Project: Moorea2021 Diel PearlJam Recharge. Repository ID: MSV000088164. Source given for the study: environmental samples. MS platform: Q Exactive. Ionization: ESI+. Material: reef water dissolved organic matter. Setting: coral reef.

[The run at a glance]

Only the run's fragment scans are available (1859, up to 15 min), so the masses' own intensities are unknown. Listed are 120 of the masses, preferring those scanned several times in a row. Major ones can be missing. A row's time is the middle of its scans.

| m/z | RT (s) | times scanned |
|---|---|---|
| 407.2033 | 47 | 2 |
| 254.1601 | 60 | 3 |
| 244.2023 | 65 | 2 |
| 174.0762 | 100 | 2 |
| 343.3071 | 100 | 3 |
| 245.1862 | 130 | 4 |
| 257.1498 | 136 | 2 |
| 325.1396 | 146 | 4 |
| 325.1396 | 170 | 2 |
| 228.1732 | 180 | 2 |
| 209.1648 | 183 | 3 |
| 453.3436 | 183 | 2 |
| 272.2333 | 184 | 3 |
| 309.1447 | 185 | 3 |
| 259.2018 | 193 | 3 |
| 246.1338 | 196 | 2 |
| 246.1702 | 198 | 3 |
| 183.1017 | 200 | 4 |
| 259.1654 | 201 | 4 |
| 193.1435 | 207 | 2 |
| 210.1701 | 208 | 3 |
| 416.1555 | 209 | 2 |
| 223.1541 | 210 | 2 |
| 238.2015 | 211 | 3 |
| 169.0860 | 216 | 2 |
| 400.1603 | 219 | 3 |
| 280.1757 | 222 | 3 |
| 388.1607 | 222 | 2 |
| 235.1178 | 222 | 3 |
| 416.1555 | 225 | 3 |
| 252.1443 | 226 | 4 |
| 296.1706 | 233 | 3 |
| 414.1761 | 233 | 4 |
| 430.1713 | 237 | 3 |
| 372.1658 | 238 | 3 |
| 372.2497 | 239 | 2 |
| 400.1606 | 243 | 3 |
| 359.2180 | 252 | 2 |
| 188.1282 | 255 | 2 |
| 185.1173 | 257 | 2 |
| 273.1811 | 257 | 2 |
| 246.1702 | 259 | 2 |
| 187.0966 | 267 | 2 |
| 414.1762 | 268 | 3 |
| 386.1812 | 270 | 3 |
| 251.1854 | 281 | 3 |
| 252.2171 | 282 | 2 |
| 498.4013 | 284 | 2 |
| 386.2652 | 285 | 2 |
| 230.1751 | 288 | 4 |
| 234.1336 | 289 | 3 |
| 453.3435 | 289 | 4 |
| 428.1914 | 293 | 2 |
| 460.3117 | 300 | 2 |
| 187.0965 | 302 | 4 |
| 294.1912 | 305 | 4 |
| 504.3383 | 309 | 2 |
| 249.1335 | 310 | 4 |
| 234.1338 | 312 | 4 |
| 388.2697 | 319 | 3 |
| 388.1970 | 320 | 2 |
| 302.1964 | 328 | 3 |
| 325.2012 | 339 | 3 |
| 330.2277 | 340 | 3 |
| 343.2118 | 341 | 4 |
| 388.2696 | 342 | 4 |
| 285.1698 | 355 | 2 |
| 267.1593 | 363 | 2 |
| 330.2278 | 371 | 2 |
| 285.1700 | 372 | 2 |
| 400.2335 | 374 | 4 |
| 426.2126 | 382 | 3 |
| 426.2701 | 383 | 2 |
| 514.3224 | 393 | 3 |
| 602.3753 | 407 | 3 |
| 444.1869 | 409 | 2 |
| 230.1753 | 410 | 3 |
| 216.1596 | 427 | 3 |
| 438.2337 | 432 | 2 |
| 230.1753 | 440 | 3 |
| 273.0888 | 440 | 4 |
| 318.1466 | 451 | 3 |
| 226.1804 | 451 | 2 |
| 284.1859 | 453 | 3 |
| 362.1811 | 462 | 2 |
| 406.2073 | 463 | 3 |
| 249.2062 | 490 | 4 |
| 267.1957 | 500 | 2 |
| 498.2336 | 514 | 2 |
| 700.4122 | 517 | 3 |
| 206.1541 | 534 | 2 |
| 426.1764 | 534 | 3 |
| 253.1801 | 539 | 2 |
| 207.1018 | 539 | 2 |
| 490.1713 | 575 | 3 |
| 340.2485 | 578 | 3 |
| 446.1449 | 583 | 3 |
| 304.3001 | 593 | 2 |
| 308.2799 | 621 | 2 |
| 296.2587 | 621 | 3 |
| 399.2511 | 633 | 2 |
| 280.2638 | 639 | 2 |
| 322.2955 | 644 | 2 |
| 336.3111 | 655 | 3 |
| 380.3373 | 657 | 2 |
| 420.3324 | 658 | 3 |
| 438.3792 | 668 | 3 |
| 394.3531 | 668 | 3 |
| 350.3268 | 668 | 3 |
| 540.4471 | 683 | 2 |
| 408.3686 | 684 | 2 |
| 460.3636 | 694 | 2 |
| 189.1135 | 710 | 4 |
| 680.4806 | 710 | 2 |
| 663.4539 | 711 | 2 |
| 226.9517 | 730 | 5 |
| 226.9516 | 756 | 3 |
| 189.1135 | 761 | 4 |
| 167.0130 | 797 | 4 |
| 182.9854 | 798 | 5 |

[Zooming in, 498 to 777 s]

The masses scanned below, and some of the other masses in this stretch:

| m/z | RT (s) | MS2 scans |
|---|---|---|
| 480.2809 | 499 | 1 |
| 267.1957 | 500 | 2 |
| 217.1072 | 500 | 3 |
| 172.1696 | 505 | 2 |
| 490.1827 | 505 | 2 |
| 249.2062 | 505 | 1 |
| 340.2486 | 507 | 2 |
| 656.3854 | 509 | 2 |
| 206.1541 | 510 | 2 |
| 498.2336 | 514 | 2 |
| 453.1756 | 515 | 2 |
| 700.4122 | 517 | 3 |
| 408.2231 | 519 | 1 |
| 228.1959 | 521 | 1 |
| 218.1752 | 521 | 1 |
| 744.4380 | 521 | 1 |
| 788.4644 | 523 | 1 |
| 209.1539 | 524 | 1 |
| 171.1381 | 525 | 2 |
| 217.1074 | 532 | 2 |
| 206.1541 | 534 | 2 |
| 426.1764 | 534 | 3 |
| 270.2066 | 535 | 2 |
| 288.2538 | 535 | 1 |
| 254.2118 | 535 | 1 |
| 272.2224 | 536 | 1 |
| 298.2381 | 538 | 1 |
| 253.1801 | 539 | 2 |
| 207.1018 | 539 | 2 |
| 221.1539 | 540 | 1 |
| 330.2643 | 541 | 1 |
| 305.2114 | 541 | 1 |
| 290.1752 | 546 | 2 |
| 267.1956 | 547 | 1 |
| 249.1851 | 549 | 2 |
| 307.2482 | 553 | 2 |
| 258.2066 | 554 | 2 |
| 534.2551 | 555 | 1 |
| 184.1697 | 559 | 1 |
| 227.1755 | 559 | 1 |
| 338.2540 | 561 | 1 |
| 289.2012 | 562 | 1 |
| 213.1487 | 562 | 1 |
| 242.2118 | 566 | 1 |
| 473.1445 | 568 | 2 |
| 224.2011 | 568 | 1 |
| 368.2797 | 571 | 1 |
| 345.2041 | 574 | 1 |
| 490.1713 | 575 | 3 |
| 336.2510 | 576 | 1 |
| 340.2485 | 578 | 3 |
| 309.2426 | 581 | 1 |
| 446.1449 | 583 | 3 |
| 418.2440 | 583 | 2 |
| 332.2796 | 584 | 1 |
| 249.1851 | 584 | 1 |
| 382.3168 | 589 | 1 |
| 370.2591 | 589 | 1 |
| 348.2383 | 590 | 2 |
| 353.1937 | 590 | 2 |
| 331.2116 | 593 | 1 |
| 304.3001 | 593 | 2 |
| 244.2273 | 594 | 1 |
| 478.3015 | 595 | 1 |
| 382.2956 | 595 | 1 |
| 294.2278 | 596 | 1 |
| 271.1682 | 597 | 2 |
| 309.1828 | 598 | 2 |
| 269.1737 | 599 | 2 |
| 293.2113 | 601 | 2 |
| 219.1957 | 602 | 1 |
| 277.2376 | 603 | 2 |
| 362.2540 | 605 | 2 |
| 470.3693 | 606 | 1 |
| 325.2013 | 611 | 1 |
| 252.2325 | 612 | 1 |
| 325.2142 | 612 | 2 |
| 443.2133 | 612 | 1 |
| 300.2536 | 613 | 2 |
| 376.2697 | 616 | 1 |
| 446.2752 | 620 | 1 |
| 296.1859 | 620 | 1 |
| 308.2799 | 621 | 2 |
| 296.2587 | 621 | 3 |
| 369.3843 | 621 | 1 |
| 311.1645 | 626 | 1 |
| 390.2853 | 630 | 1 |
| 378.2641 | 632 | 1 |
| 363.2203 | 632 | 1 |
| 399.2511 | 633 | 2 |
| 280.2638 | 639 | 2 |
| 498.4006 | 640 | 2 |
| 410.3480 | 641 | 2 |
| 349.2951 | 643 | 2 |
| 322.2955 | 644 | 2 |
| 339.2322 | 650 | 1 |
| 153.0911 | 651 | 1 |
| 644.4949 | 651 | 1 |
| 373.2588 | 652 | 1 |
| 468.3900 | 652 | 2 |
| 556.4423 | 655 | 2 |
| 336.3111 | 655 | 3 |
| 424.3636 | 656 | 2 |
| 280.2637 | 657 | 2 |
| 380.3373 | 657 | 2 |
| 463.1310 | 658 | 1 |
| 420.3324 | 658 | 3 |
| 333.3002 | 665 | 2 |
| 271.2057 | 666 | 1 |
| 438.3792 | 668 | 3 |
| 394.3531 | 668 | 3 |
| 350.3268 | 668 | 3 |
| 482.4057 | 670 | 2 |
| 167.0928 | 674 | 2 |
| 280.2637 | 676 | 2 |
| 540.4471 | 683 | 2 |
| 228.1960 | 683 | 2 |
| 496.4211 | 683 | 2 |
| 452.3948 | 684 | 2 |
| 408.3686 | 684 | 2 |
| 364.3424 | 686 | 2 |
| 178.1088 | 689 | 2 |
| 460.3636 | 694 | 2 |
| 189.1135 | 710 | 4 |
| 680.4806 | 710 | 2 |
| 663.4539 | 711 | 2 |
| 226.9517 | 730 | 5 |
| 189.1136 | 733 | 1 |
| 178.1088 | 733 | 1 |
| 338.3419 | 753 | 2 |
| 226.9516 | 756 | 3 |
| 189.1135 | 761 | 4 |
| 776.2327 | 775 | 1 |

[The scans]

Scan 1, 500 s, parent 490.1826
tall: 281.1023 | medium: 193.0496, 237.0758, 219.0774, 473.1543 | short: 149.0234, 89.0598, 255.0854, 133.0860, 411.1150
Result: Candidate ion formulas, none certain: C23H28N3O9+ 0.67; C24H32N3O4S2+ 0.32. If C23H28N3O9+: assigned ions: 473.1543 C23H25N2O9+, 281.1023 C14H17O6+, 237.0758 C12H13O5+, 219.0774 C11H11N2O3+, 193.0496 C10H9O4+, 149.0234 C8H5O3+, 89.0598 C4H9O2+. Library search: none.

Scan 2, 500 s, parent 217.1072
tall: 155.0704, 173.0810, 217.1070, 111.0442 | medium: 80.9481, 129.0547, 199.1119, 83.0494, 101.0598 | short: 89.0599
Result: C10H17O5+; most likely C10H16O5 as [M+H]+. No structure assigned. (p = 0.77).
Peaks: m/z 217.1070 precursor; m/z 173.0810 C8H13O4+ (loss of C2H4O); m/z 155.0704 C8H11O3+ (loss of C2H6O2); m/z 129.0547 C6H9O3+ (loss of C4H8O2); m/z 111.0442 C6H7O2+ (loss of C4H10O3); m/z 101.0598 C5H9O2+ (loss of C5H8O3); m/z 89.0599 C4H9O2+ (loss of C6H8O3); m/z 83.0494 C5H7O+ (loss of C5H10O4)
Structure candidates, most likely first: Lactone G (AA-DEG), O=C1CCCCC(=O)OCCOCCO1 as [M+H]+: 29%; bis(2-hydroxyethyl) hexanedioate, O=C(CCCCC(=O)OCCO)OCCO as [M+H-H2O]+: 5%; something else: 66%

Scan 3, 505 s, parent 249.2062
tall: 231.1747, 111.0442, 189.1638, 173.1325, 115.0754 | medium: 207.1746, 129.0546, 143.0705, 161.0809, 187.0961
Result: Tentative composition C13H29O4+. A better scan would help confirm this. Much of the strong signal is not assigned to this ion.

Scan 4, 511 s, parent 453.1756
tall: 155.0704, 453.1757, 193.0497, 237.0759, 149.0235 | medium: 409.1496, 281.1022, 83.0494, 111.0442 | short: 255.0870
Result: Tentatively O=C1CCCCC(=O)OCCOCCOC(=O)c2cccc(c2)C(=O)OCCOCCO1 or a related isomer (C22H28O10, [M+H]+). (p = 0.51). Class: Carboxylic acids and derivatives.
Peaks: m/z 453.1757 precursor; m/z 409.1496 C20H25O9+ (loss of C2H4O); m/z 281.1022 C14H17O6+ (loss of C8H12O4); m/z 255.0870 C12H15O6+ (loss of C10H14O4); m/z 237.0759 C12H13O5+; m/z 193.0497 C10H9O4+; m/z 155.0704 C8H11O3+; m/z 149.0235 C8H5O3+; m/z 111.0442 C6H7O2+; m/z 83.0494 C5H7O+

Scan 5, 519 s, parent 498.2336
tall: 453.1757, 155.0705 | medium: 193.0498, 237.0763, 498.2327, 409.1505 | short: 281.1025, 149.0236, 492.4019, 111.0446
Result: Losses from the precursor: C2H7N to 453.1757. Candidate ion formulas, none certain: C24H36NO10+ 0.80. If C24H36NO10+: assigned product ions: 453.1757 C22H29O10+, 409.1505 C20H25O9+, 281.1025 C14H17O6+, 237.0763 C12H13O5+, 193.0498 C10H9O4+, 155.0705 C8H11O3+, 149.0236 C8H5O3+, 111.0446 C6H7O2+. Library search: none.

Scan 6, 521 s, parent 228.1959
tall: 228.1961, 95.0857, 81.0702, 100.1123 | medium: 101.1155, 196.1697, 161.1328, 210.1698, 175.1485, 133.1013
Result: C13H26NO2+; most likely C13H25NO2 as [M+H]+. No structure assigned. (p = 0.90).
Peaks: m/z 228.1961 precursor; m/z 196.1697 C12H22NO+ (loss of CH4O); m/z 175.1485 C13H19+ (loss of 2 H2O + NH3); m/z 161.1328 C12H17+; m/z 133.1013 C10H13+; m/z 100.1123 C6H14N+ (loss of C7H12O2); m/z 95.0857 C7H11+ (loss of C6H15NO2); m/z 81.0702 C6H9+ (loss of C7H17NO2)

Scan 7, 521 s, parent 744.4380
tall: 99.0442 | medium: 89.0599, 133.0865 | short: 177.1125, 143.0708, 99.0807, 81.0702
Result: C34H66NO16+; most likely C34H62O16 as [M+NH4]+. No structure assigned. (p = 0.99).
Peaks: m/z 177.1125 C8H17O4+; m/z 133.0865 C6H13O3+; m/z 99.0442 C5H7O2+; m/z 89.0599 C4H9O2+

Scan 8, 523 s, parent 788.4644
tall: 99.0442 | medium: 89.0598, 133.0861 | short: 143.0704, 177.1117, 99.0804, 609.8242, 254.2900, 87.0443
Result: C36H70NO17+; most likely C36H66O17 as [M+NH4]+. No structure assigned. (p = 0.95).
Peaks: m/z 133.0861 C6H13O3+; m/z 99.0442 C5H7O2+; m/z 89.0598 C4H9O2+

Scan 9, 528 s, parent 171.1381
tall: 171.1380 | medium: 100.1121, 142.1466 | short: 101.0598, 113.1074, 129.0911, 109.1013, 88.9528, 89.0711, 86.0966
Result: C10H19O2+; most likely C10H18O2 as [M+H]+. No structure assigned.

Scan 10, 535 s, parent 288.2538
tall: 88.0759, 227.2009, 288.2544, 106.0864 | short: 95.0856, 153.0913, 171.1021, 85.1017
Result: C16H33NO3, seen as [M+H]+. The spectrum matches Lauryl diethanolamide, CCCCCCCCCCCC(=O)N(CCO)CCO (MSI level 2). Branching and double-bond position are not determined by this spectrum.
Peaks: m/z 288.2544 precursor; m/z 227.2009 C14H27O2+ (loss of C2H7NO); m/z 106.0864 C4H12NO2+ (loss of C12H22O); m/z 95.0856 C7H11+; m/z 88.0759 C4H10NO+; m/z 85.1017 C6H13+

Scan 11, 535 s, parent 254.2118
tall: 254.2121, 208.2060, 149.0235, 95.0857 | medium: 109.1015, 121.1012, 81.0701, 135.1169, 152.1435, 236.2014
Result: The ion is C15H28NO2+. (p = 0.99).
Peaks: m/z 254.2121 precursor; m/z 236.2014 C15H26NO+ (loss of H2O); m/z 208.2060 C14H26N+ (loss of CH2O2); m/z 152.1435 C10H18N+ (loss of C5H10O2); m/z 135.1169 C10H15+ (loss of C5H13NO2); m/z 121.1012 C9H13+ (loss of C6H15NO2); m/z 109.1015 C8H13+ (loss of C7H15NO2); m/z 95.0857 C7H11+ (loss of C8H17NO2); m/z 81.0701 C6H9+ (loss of C9H19NO2)

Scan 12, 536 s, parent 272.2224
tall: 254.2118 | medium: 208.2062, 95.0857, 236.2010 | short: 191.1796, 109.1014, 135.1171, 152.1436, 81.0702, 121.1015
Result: C15H30NO3+; most likely C15H29NO3 as [M+H]+. No structure assigned. (p = 0.98).
Peaks: m/z 254.2118 C15H28NO2+ (loss of H2O); m/z 236.2010 C15H26NO+ (loss of 2 H2O); m/z 208.2062 C14H26N+ (loss of CH2O2 + H2O); m/z 191.1796 C14H23+; m/z 152.1436 C10H18N+ (loss of C5H12O3); m/z 135.1171 C10H15+; m/z 121.1015 C9H13+; m/z 109.1014 C8H13+ (loss of C7H17NO3); m/z 95.0857 C7H11+ (loss of C8H19NO3); m/z 81.0702 C6H9+ (loss of C9H21NO3)
Structure candidates for C15H29NO3 [M+H]+, most likely first: 15-amino-15-oxopentadecanoic acid, NC(=O)CCCCCCCCCCCCCC(=O)O (in silico): 16%; something else: 84%

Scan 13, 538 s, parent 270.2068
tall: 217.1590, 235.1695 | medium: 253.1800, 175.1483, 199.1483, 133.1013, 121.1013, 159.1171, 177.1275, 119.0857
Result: C15H28NO3+; most likely C15H24O3 as [M+NH4]+. No structure assigned. (p = 1.00).
Peaks: m/z 253.1800 C15H25O3+ (loss of NH3); m/z 235.1695 C15H23O2+ (loss of H2O + NH3); m/z 217.1590 C15H21O+ (loss of 2 H2O + NH3); m/z 199.1483 C15H19+; m/z 177.1275 C12H17O+; m/z 175.1483 C13H19+; m/z 159.1171 C12H15+; m/z 133.1013 C10H13+; m/z 121.1013 C9H13+ (loss of C6H15NO3); m/z 119.0857 C9H11+

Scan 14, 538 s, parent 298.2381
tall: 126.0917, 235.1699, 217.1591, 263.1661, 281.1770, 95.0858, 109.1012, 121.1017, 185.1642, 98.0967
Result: The ion is C17H32NO3+. (p = 0.99).
Peaks: m/z 235.1699 C15H23O2+; m/z 217.1591 C15H21O+; m/z 126.0917 C7H12NO+ (loss of C10H20O2); m/z 121.1017 C9H13+ (loss of C8H19NO3); m/z 109.1012 C8H13+ (loss of C9H19NO3); m/z 98.0967 C6H12N+; m/z 95.0858 C7H11+

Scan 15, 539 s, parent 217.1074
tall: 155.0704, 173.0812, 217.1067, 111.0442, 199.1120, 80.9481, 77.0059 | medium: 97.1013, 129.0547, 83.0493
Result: Tentative composition C10H17O5+. Possibly formed in the source. (p = 0.59).
Peaks: m/z 217.1067 precursor; m/z 173.0812 C8H13O4+ (loss of C2H4O); m/z 155.0704 C8H11O3+ (loss of C2H6O2); m/z 129.0547 C6H9O3+ (loss of C4H8O2); m/z 111.0442 C6H7O2+ (loss of C4H10O3); m/z 97.1013 C7H13+ (loss of C3H4O5); m/z 83.0493 C5H7O+ (loss of C5H10O4)

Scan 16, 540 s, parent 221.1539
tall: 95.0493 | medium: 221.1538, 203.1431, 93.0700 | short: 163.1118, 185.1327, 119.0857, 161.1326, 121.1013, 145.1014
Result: The ion is C14H21O2+. (p = 1.00).
Peaks: m/z 221.1538 precursor; m/z 203.1431 C14H19O+ (loss of H2O); m/z 185.1327 C14H17+ (loss of 2 H2O); m/z 163.1118 C11H15O+ (loss of C3H6O); m/z 161.1326 C12H17+ (loss of C2H4O2); m/z 145.1014 C11H13+ (loss of C3H8O2); m/z 121.1013 C9H13+ (loss of C5H8O2); m/z 119.0857 C9H11+ (loss of C5H10O2); m/z 95.0493 C6H7O+ (loss of C8H14O); m/z 93.0700 C7H9+ (loss of C7H12O2)

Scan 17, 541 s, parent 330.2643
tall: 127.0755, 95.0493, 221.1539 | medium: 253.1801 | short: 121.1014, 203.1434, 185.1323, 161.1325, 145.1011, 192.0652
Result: C18H36NO4+; most likely C18H32O4 as [M+NH4]+. No structure assigned. (p = 0.90).
Peaks: m/z 253.1801 C15H25O3+; m/z 127.0755 C7H11O2+; m/z 121.1014 C9H13+; m/z 95.0493 C6H7O+

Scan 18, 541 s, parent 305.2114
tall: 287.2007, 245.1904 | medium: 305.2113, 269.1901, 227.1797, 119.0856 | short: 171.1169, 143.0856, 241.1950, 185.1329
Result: C19H29O3+; most likely C19H28O3 as [M+H]+. No structure assigned. (p = 0.78).
Peaks: m/z 305.2113 precursor; m/z 287.2007 C19H27O2+ (loss of H2O); m/z 269.1901 C19H25O+ (loss of 2 H2O); m/z 245.1904 C17H25O+ (loss of C2H4O2); m/z 241.1950 C18H25+ (loss of CH2O2 + H2O); m/z 227.1797 C17H23+ (loss of C2H6O3); m/z 185.1329 C14H17+ (loss of C5H12O3); m/z 171.1169 C13H15+ (loss of C6H14O3); m/z 143.0856 C11H11+ (loss of C8H18O3); m/z 119.0856 C9H11+ (loss of C10H18O3)

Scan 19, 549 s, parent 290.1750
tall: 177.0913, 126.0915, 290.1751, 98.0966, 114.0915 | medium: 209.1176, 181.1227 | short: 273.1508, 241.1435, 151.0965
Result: The ion is C17H24NO3+. (p = 0.99).
Peaks: m/z 290.1751 precursor; m/z 209.1176 C12H17O3+ (loss of C5H7N); m/z 181.1227 C11H17O2+ (loss of C6H7NO); m/z 177.0913 C11H13O2+ (loss of C6H11NO); m/z 126.0915 C7H12NO+ (loss of C10H12O2); m/z 114.0915 C6H12NO+ (loss of C11H12O2); m/z 98.0966 C6H12N+ (loss of C11H12O3)

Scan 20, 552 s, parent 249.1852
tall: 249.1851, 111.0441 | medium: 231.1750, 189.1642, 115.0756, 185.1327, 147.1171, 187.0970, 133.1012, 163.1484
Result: The ion is C16H25O2+. (p = 1.00).
Peaks: m/z 249.1851 precursor; m/z 231.1750 C16H23O+ (loss of H2O); m/z 189.1642 C14H21+ (loss of C2H4O2); m/z 185.1327 C14H17+; m/z 163.1484 C12H19+ (loss of C4H6O2); m/z 147.1171 C11H15+ (loss of C5H10O2); m/z 133.1012 C10H13+ (loss of C6H12O2); m/z 115.0756 C6H11O2+ (loss of C10H14); m/z 111.0441 C6H7O2+ (loss of C10H18)

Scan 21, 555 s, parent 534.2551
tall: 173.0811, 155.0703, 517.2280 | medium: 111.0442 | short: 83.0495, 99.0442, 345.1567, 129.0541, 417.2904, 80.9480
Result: C24H40NO12+; most likely C24H36O12 as [M+NH4]+. No structure assigned. (p = 0.93).
Peaks: m/z 517.2280 C24H37O12+ (loss of NH3); m/z 173.0811 C8H13O4+; m/z 155.0703 C8H11O3+; m/z 111.0442 C6H7O2+; m/z 99.0442 C5H7O2+; m/z 83.0495 C5H7O+
Structure candidates for C24H36O12 [M+NH4]+, most likely first: O=C1CCCCC(=O)OCCOC(=O)CCCCC(=O)OCCOC(=O)CCCCC(=O)OCCO1 (in silico): 22%; something else: 78%

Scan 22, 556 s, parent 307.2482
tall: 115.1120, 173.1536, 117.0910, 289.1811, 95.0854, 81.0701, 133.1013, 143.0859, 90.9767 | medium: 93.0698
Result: Tentative composition C16H35O5+. (p = 0.54).
Peaks: m/z 173.1536 C10H21O2+ (loss of C6H14O3); m/z 133.1013 C10H13+; m/z 117.0910 C6H13O2+ (loss of C10H22O3); m/z 115.1120 C7H15O+ (loss of C9H20O4); m/z 95.0854 C7H11+; m/z 93.0698 C7H9+; m/z 81.0701 C6H9+
Structure candidates for C16H34O5 [M+H]+, most likely first: 2-[2-[2-(2-butoxypropoxy)propoxy]propoxy]propan-1-ol, CCCCOC(C)COC(C)COC(C)COC(C)CO: 15%; 5-(4-hydroxybutyl)-6-(2-hydroxyethyl)decane-1,5,10-triol, OCCCCC(CCO)C(O)(CCCCO)CCCCO: 7%; CCCCOCC(C)OCC(C)OCC(C)OCC(C)O: 5%; CC(C)COCC(C)OCC(C)OCC(C)OCC(C)O: 4%; something else: 69%

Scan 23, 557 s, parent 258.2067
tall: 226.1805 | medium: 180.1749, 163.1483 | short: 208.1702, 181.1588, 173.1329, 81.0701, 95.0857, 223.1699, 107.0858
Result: The ion is C14H28NO3+. (p = 1.00). Class: Fatty Acyls.
Peaks: m/z 226.1805 C13H24NO2+ (loss of CH4O); m/z 223.1699 C14H23O2+ (loss of H2O + NH3); m/z 208.1702 C13H22NO+; m/z 181.1588 C12H21O+ (loss of C2H7NO2); m/z 180.1749 C12H22N+ (loss of C2H6O3); m/z 173.1329 C13H17+; m/z 163.1483 C12H19+; m/z 107.0858 C8H11+; m/z 95.0857 C7H11+ (loss of C7H17NO3); m/z 81.0701 C6H9+ (loss of C8H19NO3)

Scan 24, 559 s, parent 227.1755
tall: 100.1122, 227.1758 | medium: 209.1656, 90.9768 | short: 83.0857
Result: The ion is C12H23N2O2+. (p = 1.00).
Peaks: m/z 227.1758 precursor; m/z 209.1656 C12H21N2O+ (loss of H2O); m/z 100.1122 C6H14N+ (loss of C6H9NO2); m/z 83.0857 C6H11+ (loss of C6H12N2O2)

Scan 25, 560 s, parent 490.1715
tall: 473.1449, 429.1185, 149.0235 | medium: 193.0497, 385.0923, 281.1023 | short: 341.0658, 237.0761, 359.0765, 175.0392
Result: C24H28NO10+; most likely C24H24O10 as [M+NH4]+. No structure assigned. (p = 0.99). Class: Carboxylic acids and derivatives.
Peaks: m/z 473.1449 C24H25O10+ (loss of NH3); m/z 429.1185 C22H21O9+ (loss of C2H7NO); m/z 385.0923 C20H17O8+ (loss of C4H11NO2); m/z 341.0658 C18H13O7+ (loss of C6H15NO3); m/z 281.1023 C14H17O6+; m/z 237.0761 C12H13O5+; m/z 193.0497 C10H9O4+; m/z 149.0235 C8H5O3+
Structure candidates for C24H24O10 [M+NH4]+, most likely first: O=C1OCCOCCOC(=O)c2ccc(cc2)C(=O)OCCOCCOC(=O)c2ccc1cc2: 22%; O=C1OCCOCCOC(=O)c2cccc(c2)C(=O)OCCOCCOC(=O)c2cccc1c2: 13%; O=C1OCCOCCOC(=O)c2ccccc2C(=O)OCCOCCOC(=O)c2ccccc21: 5%; something else: 60%

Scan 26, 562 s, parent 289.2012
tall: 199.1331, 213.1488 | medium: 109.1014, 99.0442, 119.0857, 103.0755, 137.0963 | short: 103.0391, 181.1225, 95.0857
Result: C15H29O5+; most likely C15H28O5 as [M+H]+. No structure assigned. (p = 0.94).
Peaks: m/z 213.1488 C12H21O3+ (loss of C3H8O2); m/z 199.1331 C11H19O3+ (loss of C4H10O2); m/z 137.0963 C9H13O+; m/z 119.0857 C9H11+; m/z 109.1014 C8H13+ (loss of C7H16O5); m/z 103.0755 C5H11O2+ (loss of C10H18O3); m/z 103.0391 C4H7O3+ (loss of C11H22O2); m/z 99.0442 C5H7O2+ (loss of C10H22O3); m/z 95.0857 C7H11+ (loss of C8H18O5)

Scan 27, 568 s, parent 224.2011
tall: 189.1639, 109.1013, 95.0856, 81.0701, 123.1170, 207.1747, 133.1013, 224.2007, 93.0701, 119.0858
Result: The ion is C14H26NO+. (p = 0.98).
Peaks: m/z 224.2007 precursor; m/z 207.1747 C14H23O+ (loss of NH3); m/z 189.1639 C14H21+ (loss of H2O + NH3); m/z 123.1170 C9H15+ (loss of C5H11NO); m/z 119.0858 C9H11+; m/z 109.1013 C8H13+ (loss of C6H13NO); m/z 95.0856 C7H11+ (loss of C7H15NO); m/z 93.0701 C7H9+ (loss of C7H17NO); m/z 81.0701 C6H9+ (loss of C8H17NO)

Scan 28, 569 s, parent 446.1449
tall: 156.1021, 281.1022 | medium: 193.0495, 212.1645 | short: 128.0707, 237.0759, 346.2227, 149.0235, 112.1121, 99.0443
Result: Tentative composition C22H24NO9+. (p = 0.88). Class: Carboxylic acids and derivatives.
Peaks: m/z 281.1022 C14H17O6+ (loss of C8H7NO3); m/z 237.0759 C12H13O5+; m/z 193.0495 C10H9O4+; m/z 156.1021 C8H14NO2+; m/z 149.0235 C8H5O3+

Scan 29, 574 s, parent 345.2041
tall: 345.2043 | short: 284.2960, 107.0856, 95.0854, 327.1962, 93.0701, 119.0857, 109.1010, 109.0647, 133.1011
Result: Tentative composition C19H30NaO4+. (p = 0.57).
Peaks: m/z 345.2043 precursor; m/z 133.1011 C10H13+; m/z 119.0857 C9H11+; m/z 109.1010 C8H13+; m/z 109.0647 C7H9O+; m/z 107.0856 C8H11+; m/z 95.0854 C7H11+; m/z 93.0701 C7H9+

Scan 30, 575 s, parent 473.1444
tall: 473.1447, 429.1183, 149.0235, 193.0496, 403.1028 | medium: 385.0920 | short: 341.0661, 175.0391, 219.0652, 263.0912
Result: Tentatively O=C1OCCOCCOC(=O)c2cccc(c2)C(=O)OCCOCCOC(=O)c2cccc1c2 or a related isomer (C24H24O10, [M+H]+). (p = 0.52).
Peaks: m/z 473.1447 precursor; m/z 429.1183 C22H21O9+ (loss of C2H4O); m/z 403.1028 C20H19O9+ (loss of C4H6O); m/z 385.0920 C20H17O8+ (loss of C4H8O2); m/z 341.0661 C18H13O7+ (loss of C6H12O3); m/z 219.0652 C12H11O4+; m/z 193.0496 C10H9O4+; m/z 175.0391 C10H7O3+; m/z 149.0235 C8H5O3+

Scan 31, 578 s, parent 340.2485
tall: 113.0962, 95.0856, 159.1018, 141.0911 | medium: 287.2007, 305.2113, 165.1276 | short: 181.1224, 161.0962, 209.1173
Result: C19H34NO4+; most likely C19H30O4 as [M+NH4]+. No structure assigned. (p = 0.99).
Peaks: m/z 305.2113 C19H29O3+ (loss of H2O + NH3); m/z 287.2007 C19H27O2+ (loss of 2 H2O + NH3); m/z 209.1173 C12H17O3+ (loss of C7H17NO); m/z 181.1224 C11H17O2+ (loss of C8H17NO2); m/z 165.1276 C11H17O+ (loss of C8H17NO3); m/z 161.0962 C11H13O+; m/z 159.1018 C8H15O3+ (loss of C11H19NO); m/z 141.0911 C8H13O2+ (loss of C11H21NO2); m/z 113.0962 C7H13O+; m/z 95.0856 C7H11+

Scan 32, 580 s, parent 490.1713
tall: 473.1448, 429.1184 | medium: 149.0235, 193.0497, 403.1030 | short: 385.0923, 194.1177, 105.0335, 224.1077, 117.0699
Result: C24H28NO10+; most likely C24H24O10 as [M+NH4]+. No structure assigned. (p = 0.96).
Peaks: m/z 473.1448 C24H25O10+ (loss of NH3); m/z 429.1184 C22H21O9+ (loss of C2H7NO); m/z 403.1030 C20H19O9+ (loss of C4H9NO); m/z 385.0923 C20H17O8+ (loss of C4H11NO2); m/z 194.1177 C11H16NO2+; m/z 193.0497 C10H9O4+; m/z 149.0235 C8H5O3+; m/z 105.0335 C7H5O+
Structure candidates for C24H24O10 [M+NH4]+, most likely first: O=C1OCCOCCOC(=O)c2ccc(cc2)C(=O)OCCOCCOC(=O)c2ccc1cc2: 22%; O=C1OCCOCCOC(=O)c2cccc(c2)C(=O)OCCOCCOC(=O)c2cccc1c2: 13%; O=C1OCCOCCOC(=O)c2ccccc2C(=O)OCCOCCOC(=O)c2ccccc21: 5%; something else: 60%

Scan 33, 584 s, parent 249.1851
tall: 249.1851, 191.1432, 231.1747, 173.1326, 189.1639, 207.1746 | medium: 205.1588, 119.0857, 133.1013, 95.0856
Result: The ion is C16H25O2+. (p = 1.00).
Peaks: m/z 249.1851 precursor; m/z 231.1747 C16H23O+ (loss of H2O); m/z 207.1746 C14H23O+ (loss of C2H2O); m/z 205.1588 C14H21O+ (loss of C2H4O); m/z 191.1432 C13H19O+ (loss of C3H6O); m/z 189.1639 C14H21+ (loss of C2H4O2); m/z 173.1326 C13H17+ (loss of C3H8O2); m/z 133.1013 C10H13+ (loss of C6H12O2); m/z 119.0857 C9H11+ (loss of C7H14O2); m/z 95.0856 C7H11+ (loss of C9H14O2)

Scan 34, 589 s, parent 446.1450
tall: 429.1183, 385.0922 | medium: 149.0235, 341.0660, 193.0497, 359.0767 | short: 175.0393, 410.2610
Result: C22H24NO9+; most likely C22H20O9 as [M+NH4]+. No structure assigned. (p = 0.99).
Peaks: m/z 429.1183 C22H21O9+ (loss of NH3); m/z 385.0922 C20H17O8+ (loss of C2H7NO); m/z 359.0767 C18H15O8+ (loss of C4H9NO); m/z 341.0660 C18H13O7+ (loss of C4H11NO2); m/z 193.0497 C10H9O4+; m/z 149.0235 C8H5O3+
Structure candidates for C22H20O9 [M+NH4]+, most likely first: O=C1OCCOCCOC(=O)c2ccc(cc2)C(=O)OCCOC(=O)c2ccc1cc2: 26%; O=C1OCCOCCOC(=O)c2cccc(c2)C(=O)OCCOC(=O)c2cccc1c2: 12%; O=C1OCCOCCOC(=O)c2ccccc2C(=O)OCCOC(=O)c2ccccc21: 9%; something else: 53%

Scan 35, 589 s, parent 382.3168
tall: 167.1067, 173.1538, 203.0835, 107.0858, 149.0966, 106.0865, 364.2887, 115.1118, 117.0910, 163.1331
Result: Low-mass fragments fit 163.1331 C8H19O3+, 149.0966 C10H13O+, 107.0858 C8H11+, 106.0865 C4H12NO2+. Formula: undetermined. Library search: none.

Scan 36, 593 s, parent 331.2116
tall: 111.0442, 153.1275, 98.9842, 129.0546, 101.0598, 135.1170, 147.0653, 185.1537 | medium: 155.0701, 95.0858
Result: C17H31O6+; most likely C17H30O6 as [M+H]+. No structure assigned. (p = 0.98). Class: Fatty Acyls.
Peaks: m/z 185.1537 C11H21O2+ (loss of C6H10O4); m/z 155.0701 C8H11O3+ (loss of C9H20O3); m/z 153.1275 C10H17O+ (loss of C7H14O5); m/z 147.0653 C6H11O4+ (loss of C11H20O2); m/z 135.1170 C10H15+ (loss of C7H16O6); m/z 129.0546 C6H9O3+; m/z 111.0442 C6H7O2+; m/z 101.0598 C5H9O2+; m/z 95.0858 C7H11+

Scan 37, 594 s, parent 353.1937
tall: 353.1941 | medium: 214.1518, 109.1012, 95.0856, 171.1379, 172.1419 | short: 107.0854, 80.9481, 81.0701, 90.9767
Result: Elutes with scan 36, and the two masses fit one molecule, C17H30O6, as [M+H]+ there and [M+Na]+ here. The ion is then C17H30NaO6+.
Peaks: m/z 353.1941 precursor; m/z 171.1379 C10H19O2+ (loss of C7H11NaO4); m/z 109.1012 C8H13+; m/z 107.0854 C8H11+; m/z 95.0856 C7H11+; m/z 81.0701 C6H9+

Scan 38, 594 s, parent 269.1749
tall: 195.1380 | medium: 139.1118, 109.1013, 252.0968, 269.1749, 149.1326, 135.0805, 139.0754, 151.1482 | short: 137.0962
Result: C15H25O4+; most likely C15H24O4 as [M+H]+. No structure assigned. (p = 0.90).
Peaks: m/z 269.1749 precursor; m/z 195.1380 C12H19O2+ (loss of C3H6O2); m/z 151.1482 C11H19+ (loss of C4H6O4); m/z 149.1326 C11H17+ (loss of C4H8O4); m/z 139.1118 C9H15O+ (loss of C6H10O3); m/z 139.0754 C8H11O2+ (loss of C7H14O2); m/z 137.0962 C9H13O+ (loss of C6H12O3); m/z 135.0805 C9H11O+ (loss of C6H14O3); m/z 109.1013 C8H13+ (loss of C7H12O4)

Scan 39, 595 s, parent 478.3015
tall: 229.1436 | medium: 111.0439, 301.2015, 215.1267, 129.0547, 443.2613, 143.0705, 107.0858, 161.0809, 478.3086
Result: C23H44NO9+; most likely C23H40O9 as [M+NH4]+. No structure assigned. (p = 0.93).
Peaks: m/z 301.2015 C16H29O5+ (loss of C7H15NO4); m/z 229.1436 C12H21O4+; m/z 161.0809 C7H13O4+; m/z 143.0705 C7H11O3+; m/z 129.0547 C6H9O3+; m/z 111.0439 C6H7O2+; m/z 107.0858 C8H11+

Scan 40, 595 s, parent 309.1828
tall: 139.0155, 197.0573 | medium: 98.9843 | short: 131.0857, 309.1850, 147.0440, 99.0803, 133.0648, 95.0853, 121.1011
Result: Tentative composition C14H30O5P+. (p = 0.59).
Peaks: m/z 309.1850 precursor; m/z 197.0573 C6H14O5P+ (loss of C8H16); m/z 139.0155 C3H8O4P+ (loss of C11H22O); m/z 131.0857 C10H11+; m/z 99.0803 C6H11O+; m/z 98.9843 H4O4P+

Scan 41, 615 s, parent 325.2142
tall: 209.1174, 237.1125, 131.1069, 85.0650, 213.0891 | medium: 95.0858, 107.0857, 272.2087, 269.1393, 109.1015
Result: Tentative composition C15H34O5P+. A better scan would help confirm this.

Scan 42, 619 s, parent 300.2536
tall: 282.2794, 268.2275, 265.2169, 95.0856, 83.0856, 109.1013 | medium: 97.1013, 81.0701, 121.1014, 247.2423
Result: The ion is C17H34NO3+. (p = 1.00).
Peaks: m/z 268.2275 C16H30NO2+ (loss of CH4O); m/z 265.2169 C17H29O2+ (loss of H2O + NH3); m/z 121.1014 C9H13+; m/z 109.1013 C8H13+ (loss of C9H21NO3); m/z 97.1013 C7H13+; m/z 95.0856 C7H11+; m/z 83.0856 C6H11+; m/z 81.0701 C6H9+

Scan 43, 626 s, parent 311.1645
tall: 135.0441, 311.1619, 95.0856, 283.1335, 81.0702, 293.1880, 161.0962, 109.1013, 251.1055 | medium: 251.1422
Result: The ion is C20H23O3+. (p = 1.00). Class: Linear 1,3-diarylpropanoids.
Peaks: m/z 311.1619 precursor; m/z 283.1335 C18H19O3+ (loss of C2H4); m/z 251.1422 C18H19O+ (loss of C2H4O2); m/z 161.0962 C11H13O+ (loss of C9H10O2); m/z 135.0441 C8H7O2+ (loss of C12H16O); m/z 109.1013 C8H13+; m/z 95.0856 C7H11+; m/z 81.0702 C6H9+

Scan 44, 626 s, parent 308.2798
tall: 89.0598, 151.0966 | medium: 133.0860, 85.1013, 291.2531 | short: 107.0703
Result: Tentatively 2-[2-(2-decoxyethoxy)ethoxy]ethanol, CCCCCCCCCCOCCOCCOCCO or a related isomer (C16H34O4, [M+NH4]+). (p = 0.56).
Peaks: m/z 291.2531 C16H35O4+ (loss of NH3); m/z 151.0966 C6H15O4+ (loss of C10H23N); m/z 107.0703 C4H11O3+; m/z 85.1013 C6H13+

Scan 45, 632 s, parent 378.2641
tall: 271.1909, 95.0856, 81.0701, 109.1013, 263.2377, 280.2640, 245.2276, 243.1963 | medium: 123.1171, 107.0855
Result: The ion is C22H36NO4+. (p = 0.94).
Peaks: m/z 280.2640 C18H34NO+ (loss of C4H2O3); m/z 271.1909 C15H27O4+ (loss of C7H9N); m/z 263.2377 C18H31O+ (loss of C4H5NO3); m/z 245.2276 C18H29+ (loss of C4H7NO4); m/z 243.1963 C14H27O3+ (loss of C8H9NO); m/z 123.1171 C9H15+; m/z 109.1013 C8H13+; m/z 107.0855 C8H11+; m/z 95.0856 C7H11+; m/z 81.0701 C6H9+

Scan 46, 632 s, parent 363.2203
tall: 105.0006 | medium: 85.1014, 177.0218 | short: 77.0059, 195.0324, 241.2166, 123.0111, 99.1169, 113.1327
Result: C18H35O5S+; most likely C18H34O5S as [M+H]+. No structure assigned. (p = 0.98).
Peaks: m/z 177.0218 C6H9O4S+ (loss of C12H26O); m/z 105.0006 C3H5O2S+; m/z 85.1014 C6H13+
Structure candidates for C18H34O5S [M+H]+, most likely first: CCCCCCCCCCCCOC(=O)CCS(=O)CCC(=O)O (in silico): 12%; something else: 88%

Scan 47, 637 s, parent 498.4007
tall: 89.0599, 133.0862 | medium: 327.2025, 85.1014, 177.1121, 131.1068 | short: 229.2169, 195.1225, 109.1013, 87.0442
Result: Tentatively CCCCCCCCCCCOCCOCCOCCOCCOCCOCCOCCO or a related isomer (C25H52O8, [M+NH4]+). (p = 0.51). Class: Organooxygen compounds.
Peaks: m/z 327.2025 C14H31O8+ (loss of C11H25N); m/z 229.2169 C14H29O2+; m/z 195.1225 C8H19O5+; m/z 177.1121 C8H17O4+; m/z 133.0862 C6H13O3+; m/z 131.1068 C7H15O2+; m/z 109.1013 C8H13+; m/z 89.0599 C4H9O2+; m/z 87.0442 C4H7O2+; m/z 85.1014 C6H13+

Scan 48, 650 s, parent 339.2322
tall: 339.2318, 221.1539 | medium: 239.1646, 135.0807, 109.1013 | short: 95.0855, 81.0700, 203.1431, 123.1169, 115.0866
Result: The ion is C23H31O2+. (p = 0.91).
Peaks: m/z 339.2318 precursor; m/z 221.1539 C14H21O2+ (loss of C9H10); m/z 203.1431 C14H19O+ (loss of C9H12O); m/z 135.0807 C9H11O+; m/z 123.1169 C9H15+; m/z 109.1013 C8H13+; m/z 95.0855 C7H11+; m/z 81.0700 C6H9+

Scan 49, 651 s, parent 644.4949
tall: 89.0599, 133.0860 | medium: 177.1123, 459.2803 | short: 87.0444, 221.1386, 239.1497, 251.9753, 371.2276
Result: C32H70NO11+; most likely C32H66O11 as [M+NH4]+. No structure assigned. (p = 0.90). Class: Organooxygen compounds.
Peaks: m/z 459.2803 C20H43O11+ (loss of C12H27N); m/z 221.1386 C10H21O5+; m/z 177.1123 C8H17O4+; m/z 133.0860 C6H13O3+; m/z 89.0599 C4H9O2+; m/z 87.0444 C4H7O2+
Structure candidates for C32H66O11 [M+NH4]+, most likely first: CCCCCCCCCCCCOCCOCCOCCOCCOCCOCCOCCOCCOCCOCCO: 37%; CC(C)CC(C)CC(CC(C)C)OCCOCCOCCOCCOCCOCCOCCOCCOCCOCCO: 6%; CCCCCCCCCCC(C)OCCOCCOCCOCCOCCOCCOCCOCCOCCOCCO (in silico): 4%; something else: 53%

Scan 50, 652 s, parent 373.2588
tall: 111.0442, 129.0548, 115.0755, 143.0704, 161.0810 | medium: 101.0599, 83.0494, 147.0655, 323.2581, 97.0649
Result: C20H37O6+; most likely C20H36O6 as [M+H]+. No structure assigned. (p = 0.99). Class: Fatty Acyls.
Peaks: m/z 161.0810 C7H13O4+; m/z 147.0655 C6H11O4+; m/z 143.0704 C7H11O3+; m/z 129.0548 C6H9O3+; m/z 115.0755 C6H11O2+; m/z 111.0442 C6H7O2+; m/z 101.0599 C5H9O2+; m/z 97.0649 C6H9O+; m/z 83.0494 C5H7O+

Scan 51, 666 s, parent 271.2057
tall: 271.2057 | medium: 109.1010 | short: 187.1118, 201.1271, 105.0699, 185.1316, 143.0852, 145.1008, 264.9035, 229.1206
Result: Tentative composition C19H27O+. (p = 0.73).
Peaks: m/z 271.2057 precursor; m/z 201.1271 C14H17O+ (loss of C5H10); m/z 187.1118 C13H15O+ (loss of C6H12); m/z 145.1008 C11H13+ (loss of C8H14O); m/z 143.0852 C11H11+ (loss of C8H16O); m/z 109.1010 C8H13+ (loss of C11H14O); m/z 105.0699 C8H9+ (loss of C11H18O)
Structure candidates, most likely first: Sphaeropsidin G, C=CC1(C)C=C2C(=O)CC3C(=C2CC1)CCCC3(C)C as [M+H]+: 16%; CC(C)c1ccc2c(c1)C(O)CC1C(C)(O)CCCC21C as [M+H-H2O]+: 9%; CC(=O)C1(C)CCCC2(C)c3cc(C)ccc3CCC12 as [M+H]+: 4%; something else: 71%

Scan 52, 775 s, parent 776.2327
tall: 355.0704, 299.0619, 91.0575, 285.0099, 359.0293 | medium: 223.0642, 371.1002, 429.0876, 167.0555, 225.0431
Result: Reads as siloxane background ion. (p = 0.95)

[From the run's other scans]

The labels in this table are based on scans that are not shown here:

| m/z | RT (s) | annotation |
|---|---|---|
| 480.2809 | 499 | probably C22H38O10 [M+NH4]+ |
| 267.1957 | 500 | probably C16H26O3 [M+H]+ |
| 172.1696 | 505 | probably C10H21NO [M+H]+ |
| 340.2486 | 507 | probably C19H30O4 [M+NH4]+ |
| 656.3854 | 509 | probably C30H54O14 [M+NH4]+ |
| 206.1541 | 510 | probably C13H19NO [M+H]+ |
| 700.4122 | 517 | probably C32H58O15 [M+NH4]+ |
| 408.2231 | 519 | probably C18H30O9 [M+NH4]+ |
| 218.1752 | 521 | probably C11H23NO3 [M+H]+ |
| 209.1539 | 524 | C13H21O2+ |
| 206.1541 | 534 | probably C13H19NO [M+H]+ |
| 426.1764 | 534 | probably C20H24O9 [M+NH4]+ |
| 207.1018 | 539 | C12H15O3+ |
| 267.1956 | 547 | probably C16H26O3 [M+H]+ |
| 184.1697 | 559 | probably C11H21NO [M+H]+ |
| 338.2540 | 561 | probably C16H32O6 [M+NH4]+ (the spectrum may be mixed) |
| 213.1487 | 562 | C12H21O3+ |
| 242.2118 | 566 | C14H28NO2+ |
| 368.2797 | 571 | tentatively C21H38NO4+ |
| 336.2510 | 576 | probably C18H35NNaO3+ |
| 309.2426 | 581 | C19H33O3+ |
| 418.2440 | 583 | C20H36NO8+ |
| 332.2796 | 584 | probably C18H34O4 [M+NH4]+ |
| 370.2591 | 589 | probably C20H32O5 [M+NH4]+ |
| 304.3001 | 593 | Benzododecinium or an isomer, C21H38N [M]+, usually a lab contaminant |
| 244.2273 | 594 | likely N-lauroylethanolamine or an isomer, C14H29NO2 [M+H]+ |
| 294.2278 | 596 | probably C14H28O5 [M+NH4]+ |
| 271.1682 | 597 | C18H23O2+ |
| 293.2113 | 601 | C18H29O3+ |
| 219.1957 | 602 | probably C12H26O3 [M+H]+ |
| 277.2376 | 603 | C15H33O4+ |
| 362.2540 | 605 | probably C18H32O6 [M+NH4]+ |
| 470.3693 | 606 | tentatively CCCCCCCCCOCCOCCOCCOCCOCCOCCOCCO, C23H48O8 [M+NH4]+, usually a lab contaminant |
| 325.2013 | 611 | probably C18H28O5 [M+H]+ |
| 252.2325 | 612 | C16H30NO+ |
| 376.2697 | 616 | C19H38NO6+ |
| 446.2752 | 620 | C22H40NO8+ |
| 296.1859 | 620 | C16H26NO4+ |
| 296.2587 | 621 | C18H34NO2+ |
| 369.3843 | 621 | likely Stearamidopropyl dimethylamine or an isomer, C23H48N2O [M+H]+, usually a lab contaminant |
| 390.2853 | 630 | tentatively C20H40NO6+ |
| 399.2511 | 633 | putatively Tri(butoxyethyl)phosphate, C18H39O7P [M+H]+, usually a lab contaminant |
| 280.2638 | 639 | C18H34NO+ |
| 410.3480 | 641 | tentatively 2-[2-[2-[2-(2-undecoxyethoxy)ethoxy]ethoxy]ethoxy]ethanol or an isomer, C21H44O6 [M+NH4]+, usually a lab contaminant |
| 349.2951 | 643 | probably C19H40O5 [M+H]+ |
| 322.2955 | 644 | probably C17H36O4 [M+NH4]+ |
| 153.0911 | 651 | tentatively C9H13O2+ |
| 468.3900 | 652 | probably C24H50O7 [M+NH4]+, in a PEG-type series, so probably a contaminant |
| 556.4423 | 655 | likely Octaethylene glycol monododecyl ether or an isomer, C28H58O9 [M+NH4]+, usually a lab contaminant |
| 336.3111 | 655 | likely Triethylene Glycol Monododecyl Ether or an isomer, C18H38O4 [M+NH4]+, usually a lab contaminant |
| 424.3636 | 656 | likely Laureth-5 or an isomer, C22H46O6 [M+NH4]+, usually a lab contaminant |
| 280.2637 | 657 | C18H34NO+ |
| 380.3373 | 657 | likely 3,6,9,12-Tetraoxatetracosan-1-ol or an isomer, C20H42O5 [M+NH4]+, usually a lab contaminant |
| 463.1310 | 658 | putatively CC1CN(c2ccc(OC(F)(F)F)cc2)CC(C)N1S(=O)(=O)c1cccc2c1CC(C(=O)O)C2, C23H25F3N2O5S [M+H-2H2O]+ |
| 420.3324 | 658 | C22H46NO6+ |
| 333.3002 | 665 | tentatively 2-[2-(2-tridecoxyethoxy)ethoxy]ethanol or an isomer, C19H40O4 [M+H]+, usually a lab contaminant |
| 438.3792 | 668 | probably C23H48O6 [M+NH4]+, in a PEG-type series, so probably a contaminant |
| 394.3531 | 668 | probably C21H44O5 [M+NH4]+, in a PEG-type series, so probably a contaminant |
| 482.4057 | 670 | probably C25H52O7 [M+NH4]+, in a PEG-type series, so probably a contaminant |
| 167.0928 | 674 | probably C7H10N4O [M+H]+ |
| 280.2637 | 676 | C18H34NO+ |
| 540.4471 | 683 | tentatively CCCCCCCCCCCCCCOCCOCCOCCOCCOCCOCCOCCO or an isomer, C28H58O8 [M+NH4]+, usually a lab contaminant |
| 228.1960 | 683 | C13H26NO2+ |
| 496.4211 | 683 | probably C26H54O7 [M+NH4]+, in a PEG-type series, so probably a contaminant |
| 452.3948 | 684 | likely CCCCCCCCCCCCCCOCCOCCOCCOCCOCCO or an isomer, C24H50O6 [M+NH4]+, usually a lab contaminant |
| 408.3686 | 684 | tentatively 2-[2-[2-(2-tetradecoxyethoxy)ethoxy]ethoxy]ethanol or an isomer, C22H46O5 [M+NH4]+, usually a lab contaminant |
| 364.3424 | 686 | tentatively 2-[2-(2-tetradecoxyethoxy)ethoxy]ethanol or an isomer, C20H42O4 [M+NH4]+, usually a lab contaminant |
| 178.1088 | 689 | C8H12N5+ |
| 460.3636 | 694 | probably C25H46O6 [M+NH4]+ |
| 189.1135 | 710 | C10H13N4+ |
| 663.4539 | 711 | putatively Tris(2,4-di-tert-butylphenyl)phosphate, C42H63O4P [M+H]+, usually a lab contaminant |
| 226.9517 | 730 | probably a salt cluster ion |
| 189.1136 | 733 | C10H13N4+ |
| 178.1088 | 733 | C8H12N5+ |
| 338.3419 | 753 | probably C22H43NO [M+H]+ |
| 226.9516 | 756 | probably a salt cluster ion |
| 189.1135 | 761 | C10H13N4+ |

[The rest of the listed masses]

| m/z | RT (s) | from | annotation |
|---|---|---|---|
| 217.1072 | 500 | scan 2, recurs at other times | probably C10H16O5 [M+H]+ (perhaps background, or a peak's tail) |
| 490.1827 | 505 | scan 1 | unassigned |
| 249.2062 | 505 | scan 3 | tentatively C13H29O4+ (the spectrum may be mixed) |
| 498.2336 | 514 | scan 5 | unassigned |
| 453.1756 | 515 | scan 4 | tentatively O=C1CCCCC(=O)OCCOCCOC(=O)c2cccc(c2)C(=O)OCCOCCO1 or an isomer, C22H28O10 [M+H]+, usually a lab contaminant |
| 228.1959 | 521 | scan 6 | probably C13H25NO2 [M+H]+ |
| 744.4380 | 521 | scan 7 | probably C34H62O16 [M+NH4]+ |
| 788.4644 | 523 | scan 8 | probably C36H66O17 [M+NH4]+ |
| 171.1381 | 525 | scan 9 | probably C10H18O2 [M+H]+ |
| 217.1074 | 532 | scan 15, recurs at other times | tentatively C10H17O5+ (perhaps background, or a peak's tail) |
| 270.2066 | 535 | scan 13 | probably C15H24O3 [M+NH4]+ |
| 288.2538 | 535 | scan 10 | putatively Lauryl diethanolamide or an isomer, C16H33NO3 [M+H]+, usually a lab contaminant |
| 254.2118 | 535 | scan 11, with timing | probably [M+H-H2O]+ of the molecule that gives 272.2224 (C15H29NO3) |
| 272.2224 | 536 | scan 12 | probably C15H29NO3 [M+H]+ |
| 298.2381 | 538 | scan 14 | C17H32NO3+ |
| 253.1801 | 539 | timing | probably [M+H]+ of the molecule that gives 270.2066 (C15H24O3) |
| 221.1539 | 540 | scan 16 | C14H21O2+ |
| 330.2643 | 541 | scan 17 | probably C18H32O4 [M+NH4]+ |
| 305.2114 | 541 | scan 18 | probably C19H28O3 [M+H]+ |
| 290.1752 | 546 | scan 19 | C17H24NO3+ |
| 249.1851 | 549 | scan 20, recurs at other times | C16H25O2+ (perhaps background, or a peak's tail) |
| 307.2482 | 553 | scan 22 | tentatively C16H35O5+ |
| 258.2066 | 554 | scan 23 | C14H28NO3+ |
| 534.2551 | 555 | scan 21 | probably C24H36O12 [M+NH4]+ |
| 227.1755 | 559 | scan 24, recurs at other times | C12H23N2O2+ (perhaps background, or a peak's tail) |
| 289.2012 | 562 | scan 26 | probably C15H28O5 [M+H]+ |
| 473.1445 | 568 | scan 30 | tentatively O=C1OCCOCCOC(=O)c2cccc(c2)C(=O)OCCOCCOC(=O)c2cccc1c2 or an isomer, C24H24O10 [M+H]+, usually a lab contaminant |
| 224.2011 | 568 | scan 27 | C14H26NO+ |
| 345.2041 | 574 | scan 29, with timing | probably [M+Na]+ of the molecule that gives 340.2485 (C19H30O4) |
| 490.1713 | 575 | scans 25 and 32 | probably C24H24O10 [M+NH4]+ |
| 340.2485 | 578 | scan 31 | probably C19H30O4 [M+NH4]+ |
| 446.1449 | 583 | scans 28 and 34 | probably C22H20O9 [M+NH4]+ |
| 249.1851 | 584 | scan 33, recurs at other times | C16H25O2+ (perhaps background, or a peak's tail) |
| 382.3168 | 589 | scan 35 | unassigned |
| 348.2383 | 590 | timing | probably [M+NH4]+ of the molecule that gives 331.2116 (C17H30O6) |
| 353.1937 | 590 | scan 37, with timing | probably [M+Na]+ of the molecule that gives 331.2116 (C17H30O6) |
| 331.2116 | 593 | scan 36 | probably C17H30O6 [M+H]+ |
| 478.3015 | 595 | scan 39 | probably C23H40O9 [M+NH4]+ |
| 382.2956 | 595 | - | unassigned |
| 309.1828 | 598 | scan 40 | tentatively C14H30O5P+ |
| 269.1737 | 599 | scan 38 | probably C15H24O4 [M+H]+ |
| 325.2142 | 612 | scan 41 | tentatively C15H34O5P+ |
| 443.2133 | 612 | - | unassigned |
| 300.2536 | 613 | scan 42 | C17H34NO3+ |
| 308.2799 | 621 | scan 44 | tentatively 2-[2-(2-decoxyethoxy)ethoxy]ethanol or an isomer, C16H34O4 [M+NH4]+, usually a lab contaminant |
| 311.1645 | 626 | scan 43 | C20H23O3+ |
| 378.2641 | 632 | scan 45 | C22H36NO4+ |
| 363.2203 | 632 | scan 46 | probably C18H34O5S [M+H]+ |
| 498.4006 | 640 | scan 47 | tentatively CCCCCCCCCCCOCCOCCOCCOCCOCCOCCOCCO or an isomer, C25H52O8 [M+NH4]+, usually a lab contaminant |
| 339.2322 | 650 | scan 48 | C23H31O2+ |
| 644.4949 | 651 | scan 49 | probably C32H66O11 [M+NH4]+ |
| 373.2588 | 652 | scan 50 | probably C20H36O6 [M+H]+ |
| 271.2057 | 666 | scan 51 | tentatively C19H27O+ |
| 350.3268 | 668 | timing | probably [M+NH4]+ of the molecule that gives 333.3002 (tentatively 2-[2-(2-tridecoxyethoxy)ethoxy]ethanol or an isomer), usually a lab contaminant |
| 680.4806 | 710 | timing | probably [M+NH4]+ of the molecule that gives 663.4539 (putatively Tris(2,4-di-tert-butylphenyl)phosphate), usually a lab contaminant |
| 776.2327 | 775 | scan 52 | probably a siloxane background ion |

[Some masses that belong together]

- At 535 s, 2 masses probably come from one molecule, C15H24O3: 270.2066 [M+NH4]+ and 253.1801 [M+H]+.
- At 536 s, 2 masses probably come from one molecule, C15H29NO3: 272.2224 [M+H]+ and 254.2118 [M+H-H2O]+.
- At 578 s, 2 masses probably come from one molecule, C19H30O4: 340.2485 [M+NH4]+ and 345.2041 [M+Na]+.
- At 593 s, 3 masses probably come from one molecule, C17H30O6: 331.2116 [M+H]+, 353.1937 [M+Na]+ and 348.2383 [M+NH4]+.
- At 665 s, 2 masses probably come from one molecule, tentatively 2-[2-(2-tridecoxyethoxy)ethoxy]ethanol or an isomer (C19H40O4), usually a lab contaminant: 333.3002 [M+H]+ and 350.3268 [M+NH4]+.
- At 711 s, 2 masses probably come from one molecule, putatively Tris(2,4-di-tert-butylphenyl)phosphate (C42H63O4P), usually a lab contaminant: 663.4539 [M+H]+ and 680.4806 [M+NH4]+.